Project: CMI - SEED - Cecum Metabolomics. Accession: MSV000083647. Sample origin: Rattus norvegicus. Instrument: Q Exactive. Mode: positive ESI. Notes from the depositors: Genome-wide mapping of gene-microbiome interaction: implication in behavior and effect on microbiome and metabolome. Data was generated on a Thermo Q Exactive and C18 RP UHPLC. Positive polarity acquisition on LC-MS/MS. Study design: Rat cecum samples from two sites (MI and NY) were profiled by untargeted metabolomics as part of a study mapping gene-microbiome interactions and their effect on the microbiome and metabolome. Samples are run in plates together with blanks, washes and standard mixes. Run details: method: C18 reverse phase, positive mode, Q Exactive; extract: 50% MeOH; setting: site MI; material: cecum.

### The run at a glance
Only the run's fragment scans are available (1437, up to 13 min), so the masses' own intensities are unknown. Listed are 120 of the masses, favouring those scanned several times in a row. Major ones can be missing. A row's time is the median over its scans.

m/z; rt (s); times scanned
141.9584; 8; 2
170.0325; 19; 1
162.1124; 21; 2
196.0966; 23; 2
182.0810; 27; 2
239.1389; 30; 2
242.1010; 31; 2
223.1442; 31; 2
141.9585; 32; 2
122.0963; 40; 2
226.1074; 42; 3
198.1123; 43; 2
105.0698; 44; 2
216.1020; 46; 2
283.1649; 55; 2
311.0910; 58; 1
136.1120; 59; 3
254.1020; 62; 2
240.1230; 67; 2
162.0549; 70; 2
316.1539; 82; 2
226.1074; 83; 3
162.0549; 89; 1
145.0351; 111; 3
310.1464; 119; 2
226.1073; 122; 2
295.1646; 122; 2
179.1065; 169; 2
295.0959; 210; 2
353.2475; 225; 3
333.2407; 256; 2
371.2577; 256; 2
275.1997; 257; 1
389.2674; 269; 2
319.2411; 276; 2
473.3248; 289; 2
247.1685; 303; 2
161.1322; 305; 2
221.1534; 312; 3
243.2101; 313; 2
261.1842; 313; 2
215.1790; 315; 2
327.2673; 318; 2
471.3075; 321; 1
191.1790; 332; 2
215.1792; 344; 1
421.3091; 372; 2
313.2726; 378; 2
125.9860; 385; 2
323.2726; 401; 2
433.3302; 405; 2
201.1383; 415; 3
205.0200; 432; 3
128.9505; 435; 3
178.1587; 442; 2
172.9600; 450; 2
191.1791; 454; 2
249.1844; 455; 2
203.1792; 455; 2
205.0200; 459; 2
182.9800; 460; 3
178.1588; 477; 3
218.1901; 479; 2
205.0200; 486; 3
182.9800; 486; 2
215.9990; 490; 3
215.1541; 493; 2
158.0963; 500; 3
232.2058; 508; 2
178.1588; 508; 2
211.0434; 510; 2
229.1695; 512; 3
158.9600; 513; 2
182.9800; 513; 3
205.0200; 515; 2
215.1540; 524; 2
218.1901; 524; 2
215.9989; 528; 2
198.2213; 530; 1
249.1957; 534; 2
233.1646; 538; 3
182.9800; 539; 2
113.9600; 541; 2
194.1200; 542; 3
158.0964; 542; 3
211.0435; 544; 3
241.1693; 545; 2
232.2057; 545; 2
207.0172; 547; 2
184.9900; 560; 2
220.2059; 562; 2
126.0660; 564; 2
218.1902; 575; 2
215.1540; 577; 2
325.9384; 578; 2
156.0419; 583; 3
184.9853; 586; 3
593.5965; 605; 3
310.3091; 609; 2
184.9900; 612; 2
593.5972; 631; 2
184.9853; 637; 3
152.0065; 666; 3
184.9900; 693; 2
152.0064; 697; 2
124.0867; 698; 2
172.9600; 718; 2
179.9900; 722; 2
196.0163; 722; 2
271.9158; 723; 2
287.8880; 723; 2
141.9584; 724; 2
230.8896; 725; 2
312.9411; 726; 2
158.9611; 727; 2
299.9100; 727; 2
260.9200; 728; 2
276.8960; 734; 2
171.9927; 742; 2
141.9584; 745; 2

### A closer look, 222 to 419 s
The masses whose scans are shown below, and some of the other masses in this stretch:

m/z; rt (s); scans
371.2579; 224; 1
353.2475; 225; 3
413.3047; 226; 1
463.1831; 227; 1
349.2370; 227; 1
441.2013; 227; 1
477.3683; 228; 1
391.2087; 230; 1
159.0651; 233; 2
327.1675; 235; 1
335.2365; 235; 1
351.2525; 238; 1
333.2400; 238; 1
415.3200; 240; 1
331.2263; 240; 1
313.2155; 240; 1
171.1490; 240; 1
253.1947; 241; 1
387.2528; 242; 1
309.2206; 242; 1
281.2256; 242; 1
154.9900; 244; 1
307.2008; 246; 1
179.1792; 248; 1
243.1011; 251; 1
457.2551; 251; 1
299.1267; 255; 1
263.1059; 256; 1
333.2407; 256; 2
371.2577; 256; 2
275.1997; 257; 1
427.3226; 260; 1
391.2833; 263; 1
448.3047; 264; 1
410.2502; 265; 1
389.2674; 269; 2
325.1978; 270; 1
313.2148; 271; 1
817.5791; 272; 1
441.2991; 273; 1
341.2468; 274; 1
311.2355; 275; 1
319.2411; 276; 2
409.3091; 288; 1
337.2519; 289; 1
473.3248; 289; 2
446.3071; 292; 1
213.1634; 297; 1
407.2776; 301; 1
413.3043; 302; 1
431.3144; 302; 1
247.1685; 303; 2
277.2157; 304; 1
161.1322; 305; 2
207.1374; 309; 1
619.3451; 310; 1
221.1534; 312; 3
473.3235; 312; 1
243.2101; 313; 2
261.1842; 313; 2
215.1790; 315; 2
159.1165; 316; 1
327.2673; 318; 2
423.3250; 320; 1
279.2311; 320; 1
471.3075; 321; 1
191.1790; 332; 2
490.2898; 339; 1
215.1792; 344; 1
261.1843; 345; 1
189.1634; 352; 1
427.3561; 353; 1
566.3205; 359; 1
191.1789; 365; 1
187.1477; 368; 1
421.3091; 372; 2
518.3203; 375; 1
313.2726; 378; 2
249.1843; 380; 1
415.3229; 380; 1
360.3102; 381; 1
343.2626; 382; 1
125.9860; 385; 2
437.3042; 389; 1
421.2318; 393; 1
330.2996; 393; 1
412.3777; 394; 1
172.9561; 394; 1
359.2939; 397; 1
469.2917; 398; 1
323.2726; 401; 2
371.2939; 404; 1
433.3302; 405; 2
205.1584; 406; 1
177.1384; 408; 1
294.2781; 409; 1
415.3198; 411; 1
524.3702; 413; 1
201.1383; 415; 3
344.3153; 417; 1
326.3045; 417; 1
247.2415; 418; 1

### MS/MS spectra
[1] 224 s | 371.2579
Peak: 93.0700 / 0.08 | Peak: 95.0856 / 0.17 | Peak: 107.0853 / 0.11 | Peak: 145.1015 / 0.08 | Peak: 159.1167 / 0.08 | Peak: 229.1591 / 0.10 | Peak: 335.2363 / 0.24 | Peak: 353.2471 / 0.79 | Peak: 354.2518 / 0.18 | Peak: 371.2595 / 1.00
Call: Level 3: related to the [M+H-H2O]+ ion of Hyodeoxycholic acid, CC(CCC(=O)O)C1CCC2C3CC(O)C4CC(O)CCC4(C)C3CCC12C, with -H4 (-4.0313 Da). Ion formula C24H35O3+. The scaffold is a hypothesis.

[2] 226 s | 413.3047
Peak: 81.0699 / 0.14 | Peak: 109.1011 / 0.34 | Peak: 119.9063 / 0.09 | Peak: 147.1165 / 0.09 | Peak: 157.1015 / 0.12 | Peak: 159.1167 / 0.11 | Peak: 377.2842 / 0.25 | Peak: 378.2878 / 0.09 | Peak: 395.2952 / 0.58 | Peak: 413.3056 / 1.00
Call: Assigned product ions: 395.2952 C27H39O2+, 377.2842 C27H37O+, 109.1011 C8H13+, 81.0699 C6H9+. Ion formula C27H41O3+; adduct and structure open. (p = 0.96) Class: Steroids and steroid derivatives.

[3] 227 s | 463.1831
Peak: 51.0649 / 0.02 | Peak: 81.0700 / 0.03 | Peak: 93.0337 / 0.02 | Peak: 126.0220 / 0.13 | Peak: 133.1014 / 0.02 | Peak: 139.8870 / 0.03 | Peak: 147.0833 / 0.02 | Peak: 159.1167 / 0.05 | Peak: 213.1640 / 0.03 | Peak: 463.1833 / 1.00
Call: [M+Na]+ of C24H28N2O6; best candidate, uncertain: Diferuloyl putrescine, COc1cc(C=CC(=O)NCCCCNC(=O)C=Cc2ccc(O)c(OC)c2)ccc1O. (p = 0.53) Class: Cinnamic acids and derivatives. This ion alone may not settle the call.

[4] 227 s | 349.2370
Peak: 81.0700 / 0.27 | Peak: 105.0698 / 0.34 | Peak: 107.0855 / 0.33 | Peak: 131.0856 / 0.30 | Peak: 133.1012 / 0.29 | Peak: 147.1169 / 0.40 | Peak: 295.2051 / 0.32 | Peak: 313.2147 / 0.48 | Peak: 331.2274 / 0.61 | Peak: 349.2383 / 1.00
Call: Fragments: 331.2274 C21H31O3+, 313.2147 C21H29O2+. [M+H]+ of C21H32O4; a weak lead is Alfadolone, CC12CC(=O)C3C(CCC4CC(O)CCC43C)C1CCC2C(=O)CO or something close to it. (p = 0.67).
Ranked candidates for C21H32O4 [M+H]+: Alfadolone, CC12CC(=O)C3C(CCC4CC(O)CCC43C)C1CCC2C(=O)CO 0.46; CC(=O)C1(O)CCC2C3CCC4CC(O)CCC4(C)C3C(=O)CC21C 0.20; CC(=O)C1CCC2C3CCC4CC(O)C(O)CC4(C)C3C(=O)CC12C 0.07; other 0.27

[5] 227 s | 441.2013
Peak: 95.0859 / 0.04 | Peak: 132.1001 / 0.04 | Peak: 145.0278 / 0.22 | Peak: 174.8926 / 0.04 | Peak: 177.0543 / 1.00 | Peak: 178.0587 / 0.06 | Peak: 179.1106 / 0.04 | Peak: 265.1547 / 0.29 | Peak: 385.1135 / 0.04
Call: Elutes with scan 3, and together they fit one molecule, C24H28N2O6, as [M+Na]+ there and [M+H]+ here. Fragment formulas: 265.1547 C14H21N2O3+, 177.0543 C10H9O3+. [M+H]+ of C24H28N2O6: Diferuloyl putrescine, COc1cc(C=CC(=O)NCCCCNC(=O)C=Cc2ccc(O)c(OC)c2)ccc1O. (p = 0.93). Class: Cinnamic acids and derivatives.
Ranked candidates for C24H28N2O6 [M+H]+: Diferuloyl putrescine, COc1cc(C=CC(=O)NCCCCNC(=O)C=Cc2ccc(O)c(OC)c2)ccc1O 0.93; other 0.07

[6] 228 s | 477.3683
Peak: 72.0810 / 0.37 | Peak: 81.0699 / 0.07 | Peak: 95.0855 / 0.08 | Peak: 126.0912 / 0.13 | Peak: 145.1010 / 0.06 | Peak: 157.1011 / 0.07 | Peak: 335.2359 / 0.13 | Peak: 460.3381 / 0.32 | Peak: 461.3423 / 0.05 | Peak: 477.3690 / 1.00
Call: Ion C28H49N2O4+, likely [M+H]+ of C28H48N2O4; structure open. (p = 0.72). Class: Steroids and steroid derivatives.
Ranked candidates for C28H48N2O4 [M+H]+: CC(CCC(=O)NCCCCN)C1CCC2C3C(=O)C(O)C4CC(O)CCC4(C)C3CCC12C (in silico) 0.11; CC(CCC(=O)NCCCCN)C1CCC2C3C(O)CC4CC(=O)CCC4(C)C3CC(O)C12C (in silico) 0.05; other 0.84

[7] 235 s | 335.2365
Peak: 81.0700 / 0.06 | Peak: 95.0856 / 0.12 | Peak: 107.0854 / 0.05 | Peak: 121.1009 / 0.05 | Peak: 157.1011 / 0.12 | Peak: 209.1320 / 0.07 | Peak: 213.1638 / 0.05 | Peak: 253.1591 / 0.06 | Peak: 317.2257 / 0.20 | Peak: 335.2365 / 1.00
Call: Tentative composition C24H31O+. (p = 0.84)

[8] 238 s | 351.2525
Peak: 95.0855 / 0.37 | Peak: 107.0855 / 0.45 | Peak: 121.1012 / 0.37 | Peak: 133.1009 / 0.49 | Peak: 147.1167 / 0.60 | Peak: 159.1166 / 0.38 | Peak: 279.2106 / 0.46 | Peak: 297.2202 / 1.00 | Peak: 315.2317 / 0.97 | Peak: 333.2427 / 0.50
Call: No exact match. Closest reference: aphidicolin, CC1(CO)C(O)CCC2(C)C1CCC1CC3CC12CCC3(O)CO ([M+H-H2O]+ 321.2424), shifted by +30.0106 (+CH2O). That gives C21H35O4+. Treat the relationship as a lead only.

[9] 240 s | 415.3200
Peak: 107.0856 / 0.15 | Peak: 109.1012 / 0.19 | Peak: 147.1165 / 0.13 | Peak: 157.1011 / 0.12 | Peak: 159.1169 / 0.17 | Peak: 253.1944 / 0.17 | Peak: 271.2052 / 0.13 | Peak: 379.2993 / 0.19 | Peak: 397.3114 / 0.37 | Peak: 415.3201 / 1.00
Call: Fragments: 379.2993 C27H39O+, 159.1169 C12H15+, 109.1012 C8H13+. Ion formula C27H43O3+; adduct and structure open. (p = 1.00) Class: Steroids and steroid derivatives.

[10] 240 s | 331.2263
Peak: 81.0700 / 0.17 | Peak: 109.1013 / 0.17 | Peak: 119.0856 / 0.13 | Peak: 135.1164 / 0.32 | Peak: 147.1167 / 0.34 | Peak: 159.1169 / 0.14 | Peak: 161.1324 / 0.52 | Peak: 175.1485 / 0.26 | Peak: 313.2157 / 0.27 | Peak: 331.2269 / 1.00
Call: Ion formula C21H31O3+; adduct and structure open. (p = 0.99) Class: Steroids and steroid derivatives.

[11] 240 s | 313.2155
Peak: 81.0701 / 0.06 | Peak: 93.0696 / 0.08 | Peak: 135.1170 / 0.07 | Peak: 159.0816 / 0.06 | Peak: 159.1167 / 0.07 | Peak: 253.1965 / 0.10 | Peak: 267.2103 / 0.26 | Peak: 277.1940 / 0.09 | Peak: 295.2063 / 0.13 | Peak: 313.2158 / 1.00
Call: [M+H-2H2O]+ of C21H32O4, probably Alfadolone, CC12CC(=O)C3C(CCC4CC(O)CCC43C)C1CCC2C(=O)CO. (p = 0.81). Class: Steroids and steroid derivatives.
Ranked candidates for C21H32O4 [M+H-2H2O]+: Alfadolone, CC12CC(=O)C3C(CCC4CC(O)CCC43C)C1CCC2C(=O)CO 0.81; other 0.19

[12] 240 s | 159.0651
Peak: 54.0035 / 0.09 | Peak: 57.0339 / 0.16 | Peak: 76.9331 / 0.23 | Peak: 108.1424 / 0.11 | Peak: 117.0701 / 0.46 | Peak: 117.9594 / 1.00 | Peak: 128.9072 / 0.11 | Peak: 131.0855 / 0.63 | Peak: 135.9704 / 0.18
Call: Tentative composition C7H11O4+. This scan alone may not settle the call.

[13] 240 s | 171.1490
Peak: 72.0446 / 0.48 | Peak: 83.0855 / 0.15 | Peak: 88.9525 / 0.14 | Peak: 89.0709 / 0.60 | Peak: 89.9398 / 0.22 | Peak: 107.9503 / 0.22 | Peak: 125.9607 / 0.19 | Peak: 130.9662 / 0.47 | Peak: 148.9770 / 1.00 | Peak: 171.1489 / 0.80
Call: Assigned ions: 89.0709 C3H9N2O+, 83.0855 C6H11+, 72.0446 C3H6NO+. Tentative composition C9H19N2O+.

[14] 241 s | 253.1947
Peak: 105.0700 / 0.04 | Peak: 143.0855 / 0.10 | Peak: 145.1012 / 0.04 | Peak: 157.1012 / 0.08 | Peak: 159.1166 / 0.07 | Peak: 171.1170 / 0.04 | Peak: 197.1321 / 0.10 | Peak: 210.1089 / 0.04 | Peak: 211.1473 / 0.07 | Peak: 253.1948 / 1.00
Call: Fragment formulas: 197.1321 C15H17+, 159.1166 C12H15+, 157.1012 C12H13+, 143.0855 C11H11+. Ion formula C19H25+; adduct and structure open. (p = 1.00)

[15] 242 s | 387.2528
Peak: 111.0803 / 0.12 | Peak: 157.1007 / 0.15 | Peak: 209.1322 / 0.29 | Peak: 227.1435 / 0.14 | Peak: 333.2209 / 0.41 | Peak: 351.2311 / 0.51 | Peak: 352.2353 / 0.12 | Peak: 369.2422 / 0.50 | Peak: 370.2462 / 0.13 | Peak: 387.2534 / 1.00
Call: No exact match. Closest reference: 3alpha,6beta,7beta,12alpha-Tetrahydroxy-5beta-cholan-24-oic Acid, CC(CCC(=O)O)C1CCC2C3C(O)C(O)C4CC(O)CCC4(C)C3CC(O)C12C ([M+H-2H2O]+ 389.2686), shifted by -2.0157 (-H2). Ion formula C24H35O4+. The formula is firmer than the structure.

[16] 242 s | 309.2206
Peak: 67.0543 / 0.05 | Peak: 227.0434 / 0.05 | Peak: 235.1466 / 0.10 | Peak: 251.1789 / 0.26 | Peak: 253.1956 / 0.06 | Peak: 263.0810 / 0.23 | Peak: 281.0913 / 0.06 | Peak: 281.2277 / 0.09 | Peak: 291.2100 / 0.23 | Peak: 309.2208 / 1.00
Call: Tentative composition C22H29O+. This scan alone may not settle the call. (p = 0.84).
Ranked candidates for C22H28O [M+H]+: CCC1=CC=C(C=C2CCCC(CC3=CC=C(CC)C3)C2=O)C1 0.09; C#CCC12CCCC=C1CC(C)C1C2=CCC2(C)C(=O)CCC12 0.03; other 0.88

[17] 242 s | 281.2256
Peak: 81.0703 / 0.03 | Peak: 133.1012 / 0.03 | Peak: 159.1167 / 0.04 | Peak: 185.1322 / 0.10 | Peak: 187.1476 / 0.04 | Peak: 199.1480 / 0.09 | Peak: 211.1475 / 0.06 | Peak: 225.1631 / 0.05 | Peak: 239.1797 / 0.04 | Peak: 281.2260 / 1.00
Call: Peaks explained: 211.1475 C16H19+, 199.1480 C15H19+, 185.1322 C14H17+. Ion formula C21H29+; adduct and structure open. (p = 1.00)

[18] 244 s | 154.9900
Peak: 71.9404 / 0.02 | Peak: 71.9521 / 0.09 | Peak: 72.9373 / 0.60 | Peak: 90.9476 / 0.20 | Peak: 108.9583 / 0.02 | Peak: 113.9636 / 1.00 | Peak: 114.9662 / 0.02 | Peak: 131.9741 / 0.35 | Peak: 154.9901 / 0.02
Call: Likely inorganic or metal-containing ion. (p = 0.80)

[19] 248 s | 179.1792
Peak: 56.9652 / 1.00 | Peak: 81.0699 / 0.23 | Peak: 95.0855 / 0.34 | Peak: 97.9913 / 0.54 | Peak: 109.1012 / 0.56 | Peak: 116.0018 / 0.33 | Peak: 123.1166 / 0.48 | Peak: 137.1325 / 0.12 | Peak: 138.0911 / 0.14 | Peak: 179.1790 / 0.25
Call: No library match. No formula scored well. Neutral losses: C3H6 to 137.1325, C4H8 to 123.1166. By mass alone: 137.1325 C10H17+, 123.1166 C9H15+, 109.1012 C8H13+, 95.0855 C7H11+, 81.0699 C6H9+.

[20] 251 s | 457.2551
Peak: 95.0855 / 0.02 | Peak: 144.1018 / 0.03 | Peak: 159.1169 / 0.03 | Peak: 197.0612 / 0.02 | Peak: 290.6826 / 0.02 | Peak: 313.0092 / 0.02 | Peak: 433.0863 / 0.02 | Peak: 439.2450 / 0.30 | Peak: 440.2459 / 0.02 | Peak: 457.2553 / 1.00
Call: Ion C25H38NaO6+, likely [M+Na]+ of C25H38O6; structure open. (p = 0.87) Class: Prenol lipids.

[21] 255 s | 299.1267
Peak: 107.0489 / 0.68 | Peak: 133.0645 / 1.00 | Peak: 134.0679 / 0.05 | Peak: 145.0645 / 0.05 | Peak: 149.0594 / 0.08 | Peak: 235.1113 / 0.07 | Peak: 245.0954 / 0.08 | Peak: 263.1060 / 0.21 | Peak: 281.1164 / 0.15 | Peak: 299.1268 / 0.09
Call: Putatively Enterolactone (C18H18O4, [M+H]+): O=C1OCC(Cc2cccc(O)c2)C1Cc1cccc(O)c1. Compound class: Lignans, neolignans and related compounds > Furanoid lignans.

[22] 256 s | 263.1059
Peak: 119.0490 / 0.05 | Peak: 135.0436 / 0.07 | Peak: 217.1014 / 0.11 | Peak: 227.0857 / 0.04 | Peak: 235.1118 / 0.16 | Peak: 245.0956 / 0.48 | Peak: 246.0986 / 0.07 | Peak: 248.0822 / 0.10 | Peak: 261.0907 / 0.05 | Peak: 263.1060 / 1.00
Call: Appears at about the same time as scan 21, and together they fit one molecule, C18H18O4, as [M+H]+ there and [M+H-2H2O]+ here. The ion is then C18H15O2+.

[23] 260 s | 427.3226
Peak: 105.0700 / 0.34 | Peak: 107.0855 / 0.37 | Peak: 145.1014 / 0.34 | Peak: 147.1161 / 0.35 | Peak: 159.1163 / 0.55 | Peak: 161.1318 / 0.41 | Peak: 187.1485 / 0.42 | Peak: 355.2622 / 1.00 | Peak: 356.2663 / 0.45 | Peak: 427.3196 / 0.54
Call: [M+NH4]+ of C24H40O5; a weak lead is Muricholic acid, CC(CCC(=O)O)C1CCC2C3C(O)C(O)C4CC(O)CCC4(C)C3CCC12C or something close to it. What was isolated is the M+1 isotope of that ion. (p = 0.61)

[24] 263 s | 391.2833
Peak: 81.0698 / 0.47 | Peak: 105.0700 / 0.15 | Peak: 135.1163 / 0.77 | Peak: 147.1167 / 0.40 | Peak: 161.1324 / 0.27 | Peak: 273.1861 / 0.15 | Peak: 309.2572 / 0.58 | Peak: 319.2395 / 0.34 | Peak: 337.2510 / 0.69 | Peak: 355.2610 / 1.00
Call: Ion C24H39O4+, likely [M+H]+ of C24H38O4; structure open. (p = 0.79) Class: Steroids and steroid derivatives. This scan alone may not settle the call.

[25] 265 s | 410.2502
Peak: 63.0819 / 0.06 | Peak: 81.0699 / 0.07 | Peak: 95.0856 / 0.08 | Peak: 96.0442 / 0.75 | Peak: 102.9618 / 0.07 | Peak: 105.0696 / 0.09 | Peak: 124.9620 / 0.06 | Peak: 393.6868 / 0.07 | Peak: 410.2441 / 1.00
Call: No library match. Candidate ion formulas, none certain: C26H36NOS+, score 0.22. By mass alone: 105.0696 C8H9+, 96.0442 C5H6NO+, 95.0856 C7H11+, 81.0699 C6H9+.

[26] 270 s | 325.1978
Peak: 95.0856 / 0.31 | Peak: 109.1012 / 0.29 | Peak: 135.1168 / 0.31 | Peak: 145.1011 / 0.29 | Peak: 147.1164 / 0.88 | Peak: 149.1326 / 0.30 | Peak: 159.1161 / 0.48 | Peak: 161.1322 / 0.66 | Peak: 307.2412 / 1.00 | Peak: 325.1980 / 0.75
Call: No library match. No formula scored well. By mass alone: 161.1322 C12H17+, 159.1161 C12H15+, 147.1164 C11H15+, 135.1168 C10H15+, 95.0856 C7H11+.

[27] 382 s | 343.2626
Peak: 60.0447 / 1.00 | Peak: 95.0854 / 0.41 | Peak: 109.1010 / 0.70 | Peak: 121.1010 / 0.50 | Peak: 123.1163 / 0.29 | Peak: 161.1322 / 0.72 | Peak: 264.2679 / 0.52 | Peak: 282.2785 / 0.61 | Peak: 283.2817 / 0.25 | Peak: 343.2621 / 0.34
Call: Fragment formulas: 161.1322 C12H17+, 123.1163 C9H15+, 121.1010 C9H13+, 109.1010 C8H13+, 95.0854 C7H11+. Ion formula C23H35O2+; adduct and structure open. (p = 0.98)

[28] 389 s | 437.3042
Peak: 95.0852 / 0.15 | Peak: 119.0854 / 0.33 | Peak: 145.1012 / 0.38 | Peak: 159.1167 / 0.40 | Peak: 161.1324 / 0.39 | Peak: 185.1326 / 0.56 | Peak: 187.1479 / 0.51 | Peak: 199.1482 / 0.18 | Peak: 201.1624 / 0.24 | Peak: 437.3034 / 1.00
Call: Ion formula C29H41O3+; adduct and structure open. (p = 1.00)

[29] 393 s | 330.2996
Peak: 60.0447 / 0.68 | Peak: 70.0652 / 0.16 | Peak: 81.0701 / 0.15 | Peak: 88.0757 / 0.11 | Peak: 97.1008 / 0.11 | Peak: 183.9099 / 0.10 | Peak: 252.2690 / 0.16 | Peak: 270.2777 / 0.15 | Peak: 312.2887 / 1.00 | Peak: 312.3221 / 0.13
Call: Assigned product ions: 312.2887 C19H38NO2+, 270.2777 C17H36NO+, 252.2690 C17H34N+, 81.0701 C6H9+, 70.0652 C4H8N+, 60.0447 C2H6NO+. Ion C19H40NO3+, likely [M+H]+ of C19H39NO3; structure open. (p = 0.95)

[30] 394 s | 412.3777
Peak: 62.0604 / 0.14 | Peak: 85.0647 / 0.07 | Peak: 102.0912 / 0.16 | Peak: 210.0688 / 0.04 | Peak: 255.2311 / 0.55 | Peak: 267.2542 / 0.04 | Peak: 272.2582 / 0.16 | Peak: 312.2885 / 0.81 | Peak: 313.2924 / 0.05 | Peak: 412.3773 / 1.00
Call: Ion C25H50NO3+, likely [M+H]+ of C25H49NO3; structure open. (p = 0.88). Class: Fatty Acyls.
Ranked candidates for C25H49NO3 [M+H]+: CCCCCCCCCCCCCC(=O)OCCN1C(C)(C)CC(O)CC1(C)C (in silico) 0.18; other 0.82

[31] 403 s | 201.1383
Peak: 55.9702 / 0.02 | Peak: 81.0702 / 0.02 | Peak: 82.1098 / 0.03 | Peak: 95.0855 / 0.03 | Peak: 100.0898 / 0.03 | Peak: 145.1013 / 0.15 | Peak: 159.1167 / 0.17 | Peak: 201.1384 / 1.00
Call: Ion formula C13H17N2+; adduct and structure open. (p = 0.98)

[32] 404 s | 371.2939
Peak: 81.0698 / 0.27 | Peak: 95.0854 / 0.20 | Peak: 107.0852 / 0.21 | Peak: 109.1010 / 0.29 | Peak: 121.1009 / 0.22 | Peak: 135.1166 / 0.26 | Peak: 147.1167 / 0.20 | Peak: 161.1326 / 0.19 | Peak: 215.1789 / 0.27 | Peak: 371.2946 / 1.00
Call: Ion formula C25H39O2+; adduct and structure open. (p = 1.00) Class: Steroids and steroid derivatives.

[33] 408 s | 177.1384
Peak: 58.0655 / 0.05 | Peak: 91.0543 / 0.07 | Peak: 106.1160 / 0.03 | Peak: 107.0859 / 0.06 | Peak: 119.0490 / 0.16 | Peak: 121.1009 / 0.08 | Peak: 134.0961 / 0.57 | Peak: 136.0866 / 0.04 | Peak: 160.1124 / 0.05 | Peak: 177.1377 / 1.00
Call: Ion formula C11H17N2+; adduct and structure open. (p = 1.00).
Ranked candidates for C11H16N2 [M+H]+: 1-methyl-3-phenylpiperazine, CN1CCNC(c2ccccc2)C1 0.15; 1-(3-Methylphenyl)piperazine, Cc1cccc(N2CCNCC2)c1 0.10; 1-(4-methylphenyl)piperazine, Cc1ccc(N2CCNCC2)cc1 0.03; other 0.72

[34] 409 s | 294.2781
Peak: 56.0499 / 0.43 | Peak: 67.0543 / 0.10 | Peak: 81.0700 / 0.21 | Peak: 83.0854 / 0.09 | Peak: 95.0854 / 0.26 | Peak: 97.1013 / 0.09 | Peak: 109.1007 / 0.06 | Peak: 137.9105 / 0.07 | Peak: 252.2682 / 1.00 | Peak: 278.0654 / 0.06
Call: Peaks explained: 252.2682 C17H34N+, 95.0854 C7H11+, 81.0700 C6H9+, 56.0499 C3H6N+. Tentative composition C19H36NO+. (p = 0.77).
Ranked candidates for C19H37NO2 [M+H-H2O]+: CCCCCCCCCCCCC=CC(O)C(C)NC(C)=O (in silico) 0.10; CCCCCCCCCCCCCC=CC(O)CNC(C)=O (in silico) 0.04; other 0.86

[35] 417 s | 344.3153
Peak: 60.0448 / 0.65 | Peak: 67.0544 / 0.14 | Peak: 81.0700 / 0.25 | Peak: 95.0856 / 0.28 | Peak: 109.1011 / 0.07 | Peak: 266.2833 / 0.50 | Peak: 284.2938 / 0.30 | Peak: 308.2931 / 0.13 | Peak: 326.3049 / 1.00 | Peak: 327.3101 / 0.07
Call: [M+H]+ of Cer 20:0;O2, C20H41NO3. (p = 0.92)

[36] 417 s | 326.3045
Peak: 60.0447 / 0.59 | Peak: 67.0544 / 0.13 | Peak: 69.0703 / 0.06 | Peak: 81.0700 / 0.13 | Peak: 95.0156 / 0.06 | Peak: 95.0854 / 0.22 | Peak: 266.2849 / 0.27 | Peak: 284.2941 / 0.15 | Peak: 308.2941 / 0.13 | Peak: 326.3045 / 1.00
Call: Elutes with scan 35, and the two masses fit one molecule, C20H41NO3, as [M+H]+ there and [M+H-H2O]+ here. That would make the ion C20H40NO2+.

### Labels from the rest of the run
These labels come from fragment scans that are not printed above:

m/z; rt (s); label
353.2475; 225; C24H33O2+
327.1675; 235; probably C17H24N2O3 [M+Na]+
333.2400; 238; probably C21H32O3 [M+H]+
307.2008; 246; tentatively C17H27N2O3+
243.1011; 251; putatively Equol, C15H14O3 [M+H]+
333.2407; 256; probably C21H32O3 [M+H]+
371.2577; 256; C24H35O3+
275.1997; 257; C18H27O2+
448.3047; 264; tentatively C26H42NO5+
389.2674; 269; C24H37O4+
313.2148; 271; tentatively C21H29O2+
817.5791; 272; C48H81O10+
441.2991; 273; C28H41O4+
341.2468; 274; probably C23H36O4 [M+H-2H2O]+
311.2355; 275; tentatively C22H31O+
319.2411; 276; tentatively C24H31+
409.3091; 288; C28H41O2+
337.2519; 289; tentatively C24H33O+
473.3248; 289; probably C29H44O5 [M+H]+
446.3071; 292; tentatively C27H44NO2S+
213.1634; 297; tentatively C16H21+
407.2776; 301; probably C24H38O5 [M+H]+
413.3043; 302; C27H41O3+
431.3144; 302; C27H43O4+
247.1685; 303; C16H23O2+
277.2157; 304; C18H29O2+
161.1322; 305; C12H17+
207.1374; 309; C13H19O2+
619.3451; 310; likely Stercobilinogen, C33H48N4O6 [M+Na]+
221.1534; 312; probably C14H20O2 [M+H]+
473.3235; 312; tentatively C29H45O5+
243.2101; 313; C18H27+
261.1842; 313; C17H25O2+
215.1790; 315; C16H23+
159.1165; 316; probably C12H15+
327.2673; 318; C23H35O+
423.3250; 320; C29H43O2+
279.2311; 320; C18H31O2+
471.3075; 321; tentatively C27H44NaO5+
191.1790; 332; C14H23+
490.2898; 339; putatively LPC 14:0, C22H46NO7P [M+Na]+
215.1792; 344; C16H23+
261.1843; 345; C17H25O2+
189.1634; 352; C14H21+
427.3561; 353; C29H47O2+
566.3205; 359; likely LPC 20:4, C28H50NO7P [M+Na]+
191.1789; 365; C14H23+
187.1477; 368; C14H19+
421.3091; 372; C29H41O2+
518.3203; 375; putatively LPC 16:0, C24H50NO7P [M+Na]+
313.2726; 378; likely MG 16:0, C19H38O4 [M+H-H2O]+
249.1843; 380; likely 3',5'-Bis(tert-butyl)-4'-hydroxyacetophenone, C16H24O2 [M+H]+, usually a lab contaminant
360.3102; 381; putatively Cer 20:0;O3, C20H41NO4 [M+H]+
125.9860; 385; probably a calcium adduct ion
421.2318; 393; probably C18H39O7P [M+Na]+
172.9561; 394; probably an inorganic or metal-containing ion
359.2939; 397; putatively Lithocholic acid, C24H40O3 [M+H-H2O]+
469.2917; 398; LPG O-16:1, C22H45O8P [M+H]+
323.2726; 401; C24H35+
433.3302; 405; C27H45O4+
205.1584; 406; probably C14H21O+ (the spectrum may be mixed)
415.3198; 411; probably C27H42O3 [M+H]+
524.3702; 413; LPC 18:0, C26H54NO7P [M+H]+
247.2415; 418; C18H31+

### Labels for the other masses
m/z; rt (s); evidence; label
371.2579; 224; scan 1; C24H35O3+
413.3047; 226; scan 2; C27H41O3+
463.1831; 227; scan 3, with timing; probably [M+Na]+ of the molecule that gives 441.2013 (Diferuloyl putrescine)
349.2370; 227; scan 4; tentatively Alfadolone or an isomer, C21H32O4 [M+H]+
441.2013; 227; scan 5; Diferuloyl putrescine, C24H28N2O6 [M+H]+
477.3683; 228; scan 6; probably C28H48N2O4 [M+H]+
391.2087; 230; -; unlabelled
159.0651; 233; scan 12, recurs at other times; tentatively C7H11O4+ (perhaps background, or a peak's tail)
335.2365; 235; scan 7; tentatively C24H31O+
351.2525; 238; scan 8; C21H35O4+
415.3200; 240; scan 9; C27H43O3+
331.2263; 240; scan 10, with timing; probably [M+H-H2O]+ of the molecule that gives 313.2155 (likely Alfadolone)
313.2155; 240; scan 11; likely Alfadolone, C21H32O4 [M+H-2H2O]+
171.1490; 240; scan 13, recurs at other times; tentatively C9H19N2O+ (perhaps background, or a peak's tail)
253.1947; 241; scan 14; C19H25+
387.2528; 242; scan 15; C24H35O4+
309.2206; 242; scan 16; tentatively C22H29O+
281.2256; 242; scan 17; C21H29+
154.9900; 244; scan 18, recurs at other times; probably an inorganic or metal-containing ion (perhaps background, or a peak's tail)
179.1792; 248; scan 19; unlabelled
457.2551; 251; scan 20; probably C25H38O6 [M+Na]+
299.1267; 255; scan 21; putatively Enterolactone, C18H18O4 [M+H]+
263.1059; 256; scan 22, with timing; probably [M+H-2H2O]+ of the molecule that gives 299.1267 (putatively Enterolactone)
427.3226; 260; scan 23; perhaps an isotope peak of C24H44NO5+
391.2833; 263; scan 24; probably C24H38O4 [M+H]+
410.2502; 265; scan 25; unlabelled
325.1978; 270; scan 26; unlabelled
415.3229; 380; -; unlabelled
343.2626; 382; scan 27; C23H35O2+
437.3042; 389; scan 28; C29H41O3+
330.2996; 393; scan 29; probably C19H39NO3 [M+H]+
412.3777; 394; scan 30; probably C25H49NO3 [M+H]+
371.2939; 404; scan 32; C25H39O2+
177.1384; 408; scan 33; C11H17N2+
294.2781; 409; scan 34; tentatively C19H36NO+
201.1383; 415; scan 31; C13H17N2+
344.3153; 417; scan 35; Cer 20:0;O2, C20H41NO3 [M+H]+
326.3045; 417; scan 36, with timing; probably [M+H-H2O]+ of the molecule that gives 344.3153 (Cer 20:0;O2)

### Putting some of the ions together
- At 227 s, 2 masses probably come from one molecule, Diferuloyl putrescine (C24H28N2O6): 441.2013 [M+H]+ and 463.1831 [M+Na]+.
- At 240 s, 2 masses probably come from one molecule, likely Alfadolone (C21H32O4): 313.2155 [M+H-2H2O]+ and 331.2263 [M+H-H2O]+.
- At 255 s, 2 masses probably come from one molecule, putatively Enterolactone (C18H18O4): 299.1267 [M+H]+ and 263.1059 [M+H-2H2O]+.
- At 417 s, 2 masses probably come from one molecule, Cer 20:0;O2 (C20H41NO3): 344.3153 [M+H]+ and 326.3045 [M+H-H2O]+.